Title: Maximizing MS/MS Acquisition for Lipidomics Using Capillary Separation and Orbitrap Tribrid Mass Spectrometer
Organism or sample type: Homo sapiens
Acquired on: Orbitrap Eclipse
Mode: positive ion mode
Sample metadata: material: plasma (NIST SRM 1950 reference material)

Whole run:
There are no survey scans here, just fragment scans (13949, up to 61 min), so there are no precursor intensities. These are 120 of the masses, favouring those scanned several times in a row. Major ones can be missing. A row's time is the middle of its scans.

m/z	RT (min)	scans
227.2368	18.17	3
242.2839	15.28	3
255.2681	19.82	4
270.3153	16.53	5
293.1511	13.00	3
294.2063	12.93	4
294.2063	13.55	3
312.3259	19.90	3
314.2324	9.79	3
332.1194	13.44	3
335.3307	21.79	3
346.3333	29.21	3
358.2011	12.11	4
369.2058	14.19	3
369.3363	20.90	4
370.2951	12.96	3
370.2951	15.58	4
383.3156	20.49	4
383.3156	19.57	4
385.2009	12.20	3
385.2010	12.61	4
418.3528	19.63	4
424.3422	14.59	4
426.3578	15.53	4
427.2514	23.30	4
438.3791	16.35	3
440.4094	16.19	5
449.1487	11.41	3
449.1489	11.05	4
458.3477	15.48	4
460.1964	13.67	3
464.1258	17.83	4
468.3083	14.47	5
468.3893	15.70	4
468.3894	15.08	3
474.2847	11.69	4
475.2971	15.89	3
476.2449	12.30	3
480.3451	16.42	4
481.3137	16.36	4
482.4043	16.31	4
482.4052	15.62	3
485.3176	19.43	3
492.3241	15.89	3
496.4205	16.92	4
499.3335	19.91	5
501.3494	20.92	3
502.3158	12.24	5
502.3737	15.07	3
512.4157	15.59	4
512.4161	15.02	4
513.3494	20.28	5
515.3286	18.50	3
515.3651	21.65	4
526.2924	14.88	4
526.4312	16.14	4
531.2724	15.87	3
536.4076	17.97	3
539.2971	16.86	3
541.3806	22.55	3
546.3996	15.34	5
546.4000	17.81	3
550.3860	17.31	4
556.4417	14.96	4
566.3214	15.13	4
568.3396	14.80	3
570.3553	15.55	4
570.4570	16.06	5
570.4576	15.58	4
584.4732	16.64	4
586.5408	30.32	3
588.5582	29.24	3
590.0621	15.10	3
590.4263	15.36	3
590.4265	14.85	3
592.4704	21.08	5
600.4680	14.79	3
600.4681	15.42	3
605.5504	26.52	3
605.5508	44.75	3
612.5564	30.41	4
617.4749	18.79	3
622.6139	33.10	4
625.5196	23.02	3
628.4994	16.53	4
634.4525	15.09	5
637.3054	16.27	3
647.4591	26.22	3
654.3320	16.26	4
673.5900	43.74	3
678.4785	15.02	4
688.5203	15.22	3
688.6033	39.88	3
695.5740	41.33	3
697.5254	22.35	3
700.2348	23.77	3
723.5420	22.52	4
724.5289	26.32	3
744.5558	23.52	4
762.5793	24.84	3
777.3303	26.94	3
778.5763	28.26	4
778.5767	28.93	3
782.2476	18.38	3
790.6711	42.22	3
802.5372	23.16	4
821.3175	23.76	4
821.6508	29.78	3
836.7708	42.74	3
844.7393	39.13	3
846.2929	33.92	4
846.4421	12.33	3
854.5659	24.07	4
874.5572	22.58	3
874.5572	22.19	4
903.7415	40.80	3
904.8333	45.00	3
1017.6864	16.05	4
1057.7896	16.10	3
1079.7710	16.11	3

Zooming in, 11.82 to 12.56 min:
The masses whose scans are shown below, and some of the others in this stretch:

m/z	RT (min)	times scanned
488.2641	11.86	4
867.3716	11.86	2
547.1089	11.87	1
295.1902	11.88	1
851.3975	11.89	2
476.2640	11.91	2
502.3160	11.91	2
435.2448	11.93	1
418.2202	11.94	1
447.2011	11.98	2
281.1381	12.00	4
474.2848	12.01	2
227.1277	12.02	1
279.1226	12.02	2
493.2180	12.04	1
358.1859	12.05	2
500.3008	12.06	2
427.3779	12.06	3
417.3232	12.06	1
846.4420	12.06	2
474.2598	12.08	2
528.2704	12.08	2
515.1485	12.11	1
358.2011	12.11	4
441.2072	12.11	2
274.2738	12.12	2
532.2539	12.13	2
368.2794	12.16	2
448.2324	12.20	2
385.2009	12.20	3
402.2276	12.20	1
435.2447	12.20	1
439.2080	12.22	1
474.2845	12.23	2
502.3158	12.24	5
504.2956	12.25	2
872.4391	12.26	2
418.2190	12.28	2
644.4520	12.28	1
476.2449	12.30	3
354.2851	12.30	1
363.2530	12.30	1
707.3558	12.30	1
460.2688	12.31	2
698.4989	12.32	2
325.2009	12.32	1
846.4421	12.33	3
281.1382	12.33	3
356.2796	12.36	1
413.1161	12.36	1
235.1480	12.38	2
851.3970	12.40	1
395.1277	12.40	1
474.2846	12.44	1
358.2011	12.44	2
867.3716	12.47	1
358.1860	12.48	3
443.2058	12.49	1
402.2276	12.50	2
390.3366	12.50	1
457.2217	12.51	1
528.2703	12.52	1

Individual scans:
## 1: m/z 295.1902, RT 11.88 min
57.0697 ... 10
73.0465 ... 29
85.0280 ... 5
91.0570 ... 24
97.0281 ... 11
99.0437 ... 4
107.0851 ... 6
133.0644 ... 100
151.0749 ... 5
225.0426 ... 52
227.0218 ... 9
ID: Best ion formula, uncertain: C17H27O4+. The call may need more than this one scan.

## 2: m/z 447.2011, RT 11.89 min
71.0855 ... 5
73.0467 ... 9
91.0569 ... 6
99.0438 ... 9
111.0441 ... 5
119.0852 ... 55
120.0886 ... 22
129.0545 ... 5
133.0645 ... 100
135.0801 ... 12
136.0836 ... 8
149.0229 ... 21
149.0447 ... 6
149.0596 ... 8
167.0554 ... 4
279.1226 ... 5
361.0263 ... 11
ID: Likely formula C24H30O8 ([M+H]+, ion C24H31O8+).

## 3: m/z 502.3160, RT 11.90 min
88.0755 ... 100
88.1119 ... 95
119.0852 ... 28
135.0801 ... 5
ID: Assigned product ions: 135.0801 C9H11O+, 119.0852 C9H11+. The ion is best explained as C29H44NO6+.

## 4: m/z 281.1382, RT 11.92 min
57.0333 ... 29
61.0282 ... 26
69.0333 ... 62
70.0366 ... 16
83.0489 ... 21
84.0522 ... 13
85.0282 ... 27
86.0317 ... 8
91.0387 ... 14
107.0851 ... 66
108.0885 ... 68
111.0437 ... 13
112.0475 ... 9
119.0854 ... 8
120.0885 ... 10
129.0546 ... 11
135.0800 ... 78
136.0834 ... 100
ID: Mass differences fit C6H10O4 to 135.0800. The ion is C15H21O5+. This scan alone may not settle the call.
Structure candidates for C15H22O6 [M+H-H2O]+, most likely first: 24% Cc1ccc(C2OC(CO)C(O)C(C(O)CO)O2)cc1C; 8% Cc1ccc(C2OCC(O)C(C(O)C(O)CO)O2)cc1C; 6% Cc1ccc(C2OCC(O)C(C(O)C(O)CO)O2)c(C)c1; 62% other

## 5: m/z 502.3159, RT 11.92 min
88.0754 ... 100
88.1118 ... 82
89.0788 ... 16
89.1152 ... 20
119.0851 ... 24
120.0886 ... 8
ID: By mass alone: 119.0851 C9H11+, 88.1118 C5H14N+, 88.0754 C4H10NO+.

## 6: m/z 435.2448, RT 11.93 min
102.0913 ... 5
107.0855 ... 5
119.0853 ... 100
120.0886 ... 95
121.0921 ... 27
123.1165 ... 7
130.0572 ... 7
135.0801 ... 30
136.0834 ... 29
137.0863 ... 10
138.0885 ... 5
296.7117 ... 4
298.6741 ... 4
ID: By mass alone: 135.0801 C9H11O+, 123.1165 C9H15+, 119.0853 C9H11+, 102.0913 C5H12NO+. Formula candidates: C18H35N4O8+, score 0.16.

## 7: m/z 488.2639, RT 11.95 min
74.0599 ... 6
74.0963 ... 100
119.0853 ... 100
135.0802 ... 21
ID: Formula candidates: C27H38NO7+, score 0.85. Under C27H38NO7+: fragments: 135.0802 C9H11O+, 119.0853 C9H11+.

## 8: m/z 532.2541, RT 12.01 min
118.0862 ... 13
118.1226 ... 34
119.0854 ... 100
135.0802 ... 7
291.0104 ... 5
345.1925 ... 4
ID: Fragments: 135.0802 C9H11O+, 119.0854 C9H11+. Level 4: C28H38NO9+.

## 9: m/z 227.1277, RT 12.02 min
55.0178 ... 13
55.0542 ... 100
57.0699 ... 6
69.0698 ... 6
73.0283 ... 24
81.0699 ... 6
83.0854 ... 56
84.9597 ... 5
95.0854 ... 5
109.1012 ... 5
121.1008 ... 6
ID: Assigned product ions: 83.0854 C6H11+, 81.0699 C6H9+, 73.0283 C3H5O2+, 57.0699 C4H9+, 55.0542 C4H7+, 55.0178 C3H3O+. Likely formula C12H18O4 ([M+H]+, ion C12H19O4+).
Structure candidates for C12H18O4 [M+H]+, most likely first: 48% 1,6-Bis(acryloyloxy)hexane, C=CC(=O)OCCCCCCOC(=O)C=C; 7% (3-methyl-5-prop-2-enoyloxypentyl) prop-2-enoate, C=CC(=O)OCCC(C)CCOC(=O)C=C; 4% 2-prop-2-enoyloxyhexyl prop-2-enoate, C=CC(=O)OCC(CCCC)OC(=O)C=C; 4% 5-prop-2-enoyloxyhexyl prop-2-enoate, C=CC(=O)OCCCCC(C)OC(=O)C=C; 37% other

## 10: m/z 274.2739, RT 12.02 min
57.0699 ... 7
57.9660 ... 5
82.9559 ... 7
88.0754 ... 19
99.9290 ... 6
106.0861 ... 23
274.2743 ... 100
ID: Peaks explained: 106.0861 C4H12NO2+, 88.0754 C4H10NO+, 57.0699 C4H9+. The ion is C16H36NO2+.

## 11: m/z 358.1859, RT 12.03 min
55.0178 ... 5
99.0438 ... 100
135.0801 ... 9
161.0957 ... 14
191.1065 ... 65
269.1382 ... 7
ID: Assigned product ions: 191.1065 C12H15O2+, 161.0957 C11H13O+, 99.0438 C5H7O2+. The ion is C17H28NO7+.

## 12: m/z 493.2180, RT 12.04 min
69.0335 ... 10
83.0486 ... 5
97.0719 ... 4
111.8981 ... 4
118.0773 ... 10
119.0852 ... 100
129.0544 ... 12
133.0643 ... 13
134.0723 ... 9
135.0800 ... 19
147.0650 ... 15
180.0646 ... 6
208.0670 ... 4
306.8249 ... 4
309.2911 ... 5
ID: Formula candidates: C24H33N2O9+, score 0.51. Under C24H33N2O9+: peaks explained: 135.0800 C9H11O+, 119.0852 C9H11+.

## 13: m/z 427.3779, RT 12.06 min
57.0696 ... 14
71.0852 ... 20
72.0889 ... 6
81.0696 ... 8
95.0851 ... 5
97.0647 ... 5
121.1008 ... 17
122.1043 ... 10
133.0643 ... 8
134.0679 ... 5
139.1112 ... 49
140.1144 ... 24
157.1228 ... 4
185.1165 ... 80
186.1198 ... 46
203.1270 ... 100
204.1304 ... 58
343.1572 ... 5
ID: Fragments: 203.1270 C10H19O4+, 185.1165 C10H17O3+. Likely formula C26H50O4 ([M+H]+, ion C26H51O4+).
Structure candidates for C26H50O4 [M+H]+, most likely first: 10% bis (2ethylhexyl) sebacate, CCCCC(CC)COC(=O)CCCCCCCCC(=O)OCC(CC)CCCC; 10% Dioctyl sebacate, CCCCCCCCOC(=O)CCCCCCCCC(=O)OCCCCCCCC; 3% bis(6-methylheptyl) decanedioate, CC(C)CCCCCOC(=O)CCCCCCCCC(=O)OCCCCCC(C)C; 77% other

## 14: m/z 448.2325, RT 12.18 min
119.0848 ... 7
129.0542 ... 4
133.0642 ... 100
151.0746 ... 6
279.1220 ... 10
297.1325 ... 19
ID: Fragments: 297.1325 C15H21O6+, 279.1220 C15H19O5+, 133.0642 C9H9O+, 119.0848 C9H11+. Likely formula C24H30O7 ([M+NH4]+, ion C24H34NO7+).

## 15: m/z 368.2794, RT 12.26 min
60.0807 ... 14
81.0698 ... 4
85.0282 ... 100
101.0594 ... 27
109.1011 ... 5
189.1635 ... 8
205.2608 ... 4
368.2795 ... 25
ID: Peaks explained: 189.1635 C14H21+, 109.1011 C8H13+, 101.0594 C5H9O2+, 85.0282 C4H5O2+, 81.0698 C6H9+, 60.0807 C3H10N+. The ion is C21H38NO4+.

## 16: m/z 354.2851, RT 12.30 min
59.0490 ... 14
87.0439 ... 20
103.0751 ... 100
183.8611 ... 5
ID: Likely formula C17H36O6 ([M+NH4]+, ion C17H40NO6+).
Structure candidates for C17H36O6 [M+NH4]+, most likely first: 24% CCCCOCCOCCOCOCCOCCOCCCC; 76% other

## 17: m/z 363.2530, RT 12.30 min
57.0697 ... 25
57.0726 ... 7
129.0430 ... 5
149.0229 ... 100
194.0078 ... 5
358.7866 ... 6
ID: Assigned product ions: 149.0229 C8H5O3+, 57.0697 C4H9+. Likely formula C22H34O4 ([M+H]+, ion C22H35O4+). Likely class: Benzene and substituted derivatives.
Structure candidates for C22H34O4 [M+H]+, most likely first: 20% Diisoheptyl phthalate, CC(C)CCCCOC(=O)c1ccccc1C(=O)OCCCCC(C)C; 20% Diheptyl phthalate, CCCCCCCOC(=O)c1ccccc1C(=O)OCCCCCCC; 5% bis(2,4-dimethylpentan-3-yl) benzene-1,2-dicarboxylate, CC(C)C(OC(=O)c1ccccc1C(=O)OC(C(C)C)C(C)C)C(C)C; 55% other

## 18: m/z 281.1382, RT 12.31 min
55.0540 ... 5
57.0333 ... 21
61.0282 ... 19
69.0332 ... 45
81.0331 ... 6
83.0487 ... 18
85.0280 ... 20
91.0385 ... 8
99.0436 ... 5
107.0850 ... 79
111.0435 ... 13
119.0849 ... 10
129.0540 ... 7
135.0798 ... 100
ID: Fragments: 135.0798 C9H11O+, 107.0850 C8H11+, 69.0332 C4H5O+. The ion is C15H21O5+.
Structure candidates for C15H22O6 [M+H-H2O]+, most likely first: 27% Cc1ccc(C2OC(CO)C(O)C(C(O)CO)O2)cc1C; 9% Cc1ccc(C2OCC(O)C(C(O)C(O)CO)O2)cc1C; 7% Cc1ccc(C2OCC(O)C(C(O)C(O)CO)O2)c(C)c1; 57% other

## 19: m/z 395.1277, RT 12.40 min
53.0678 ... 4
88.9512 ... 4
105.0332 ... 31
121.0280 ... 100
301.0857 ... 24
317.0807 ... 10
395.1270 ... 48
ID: Fragments: 121.0280 C7H5O2+, 105.0332 C7H5O+. Likely formula C26H18O4 ([M+H]+, ion C26H19O4+). Likely class: Benzene and substituted derivatives.
Structure candidates for C26H18O4 [M+H]+, most likely first: 46% [4-[4-(4-hydroxybenzoyl)phenoxy]phenyl]-phenylmethanone, O=C(c1ccccc1)c1ccc(Oc2ccc(C(=O)c3ccc(O)cc3)cc2)cc1; 4% [4-(2-benzoylphenoxy)phenyl]-(4-hydroxyphenyl)methanone, O=C(c1ccc(O)cc1)c1ccc(Oc2ccccc2C(=O)c2ccccc2)cc1; 50% other

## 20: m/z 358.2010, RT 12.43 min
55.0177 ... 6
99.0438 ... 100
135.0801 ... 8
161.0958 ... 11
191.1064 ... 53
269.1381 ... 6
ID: Assigned ions: 191.1064 C12H15O2+, 161.0958 C11H13O+, 99.0438 C5H7O2+. The ion is C21H28NO4+.

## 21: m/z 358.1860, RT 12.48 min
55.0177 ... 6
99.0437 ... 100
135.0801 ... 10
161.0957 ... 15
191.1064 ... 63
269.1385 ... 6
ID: Assigned product ions: 191.1064 C12H15O2+, 161.0957 C11H13O+, 99.0437 C5H7O2+. The ion is C17H28NO7+.

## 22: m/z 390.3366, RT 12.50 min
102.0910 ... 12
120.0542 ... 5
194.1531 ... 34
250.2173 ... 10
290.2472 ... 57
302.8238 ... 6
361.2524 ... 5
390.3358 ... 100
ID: Likely formula C25H43NO2 ([M+H]+, ion C25H44NO2+).

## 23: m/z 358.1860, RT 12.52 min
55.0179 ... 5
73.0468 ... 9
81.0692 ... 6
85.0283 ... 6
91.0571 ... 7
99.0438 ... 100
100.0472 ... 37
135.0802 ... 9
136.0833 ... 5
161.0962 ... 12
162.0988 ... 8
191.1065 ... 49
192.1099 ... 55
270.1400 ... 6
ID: Fragments: 191.1065 C12H15O2+, 161.0962 C11H13O+, 99.0438 C5H7O2+. Best ion formula, uncertain: C17H28NO7+.

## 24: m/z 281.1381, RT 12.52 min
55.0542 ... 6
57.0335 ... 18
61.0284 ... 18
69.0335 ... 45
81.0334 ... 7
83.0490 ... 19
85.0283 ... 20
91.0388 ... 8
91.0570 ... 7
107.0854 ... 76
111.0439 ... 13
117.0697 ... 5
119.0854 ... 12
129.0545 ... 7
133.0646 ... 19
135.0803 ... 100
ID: Assigned product ions: 135.0803 C9H11O+, 107.0854 C8H11+, 69.0335 C4H5O+. The ion is C15H21O5+.
Structure candidates for C15H22O6 [M+H-H2O]+, most likely first: 27% Cc1ccc(C2OC(CO)C(O)C(C(O)CO)O2)cc1C; 9% Cc1ccc(C2OCC(O)C(C(O)C(O)CO)O2)cc1C; 7% Cc1ccc(C2OCC(O)C(C(O)C(O)CO)O2)c(C)c1; 57% other

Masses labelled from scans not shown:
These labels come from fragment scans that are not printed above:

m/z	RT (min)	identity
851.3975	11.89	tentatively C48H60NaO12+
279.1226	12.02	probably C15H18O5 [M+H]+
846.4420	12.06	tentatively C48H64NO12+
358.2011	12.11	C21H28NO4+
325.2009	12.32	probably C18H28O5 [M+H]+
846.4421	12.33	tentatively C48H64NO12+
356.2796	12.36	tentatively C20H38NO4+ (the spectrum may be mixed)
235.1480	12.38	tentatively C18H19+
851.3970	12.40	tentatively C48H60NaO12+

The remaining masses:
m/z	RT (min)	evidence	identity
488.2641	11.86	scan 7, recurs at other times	no label (perhaps background, or a peak's tail)
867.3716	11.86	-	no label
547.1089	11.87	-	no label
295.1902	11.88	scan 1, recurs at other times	tentatively C17H27O4+ (perhaps background, or a peak's tail)
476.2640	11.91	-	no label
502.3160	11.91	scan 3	C29H44NO6+
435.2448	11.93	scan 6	no label
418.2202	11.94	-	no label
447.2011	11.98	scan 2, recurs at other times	probably C24H30O8 [M+H]+ (perhaps background, or a peak's tail)
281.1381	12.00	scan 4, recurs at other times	probably C15H21O5+ (perhaps background, or a peak's tail)
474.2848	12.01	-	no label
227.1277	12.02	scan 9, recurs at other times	probably C12H18O4 [M+H]+ (perhaps background, or a peak's tail)
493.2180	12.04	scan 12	no label
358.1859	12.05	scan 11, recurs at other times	C17H28NO7+ (perhaps background, or a peak's tail)
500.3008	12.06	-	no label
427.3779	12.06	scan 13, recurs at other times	probably C26H50O4 [M+H]+ (perhaps background, or a peak's tail)
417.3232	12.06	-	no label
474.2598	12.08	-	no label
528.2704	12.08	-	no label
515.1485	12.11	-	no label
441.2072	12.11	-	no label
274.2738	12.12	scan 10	C16H36NO2+
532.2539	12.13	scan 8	C28H38NO9+
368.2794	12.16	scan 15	C21H38NO4+
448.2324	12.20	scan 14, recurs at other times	probably C24H30O7 [M+NH4]+ (perhaps background, or a peak's tail)
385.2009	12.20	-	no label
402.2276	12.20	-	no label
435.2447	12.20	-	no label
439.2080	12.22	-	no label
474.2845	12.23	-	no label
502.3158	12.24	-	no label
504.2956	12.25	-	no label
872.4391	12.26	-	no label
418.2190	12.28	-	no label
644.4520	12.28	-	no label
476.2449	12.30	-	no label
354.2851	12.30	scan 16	probably C17H36O6 [M+NH4]+
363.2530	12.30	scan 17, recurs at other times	probably C22H34O4 [M+H]+ (perhaps background, or a peak's tail)
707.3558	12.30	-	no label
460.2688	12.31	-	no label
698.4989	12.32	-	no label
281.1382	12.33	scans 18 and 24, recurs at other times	C15H21O5+ (perhaps background, or a peak's tail)
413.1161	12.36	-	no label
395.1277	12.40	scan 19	probably C26H18O4 [M+H]+
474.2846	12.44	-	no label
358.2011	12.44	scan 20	C21H28NO4+
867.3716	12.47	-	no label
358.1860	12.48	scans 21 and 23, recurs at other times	C17H28NO7+ (perhaps background, or a peak's tail)
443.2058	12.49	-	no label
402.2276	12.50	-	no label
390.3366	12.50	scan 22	probably C25H43NO2 [M+H]+
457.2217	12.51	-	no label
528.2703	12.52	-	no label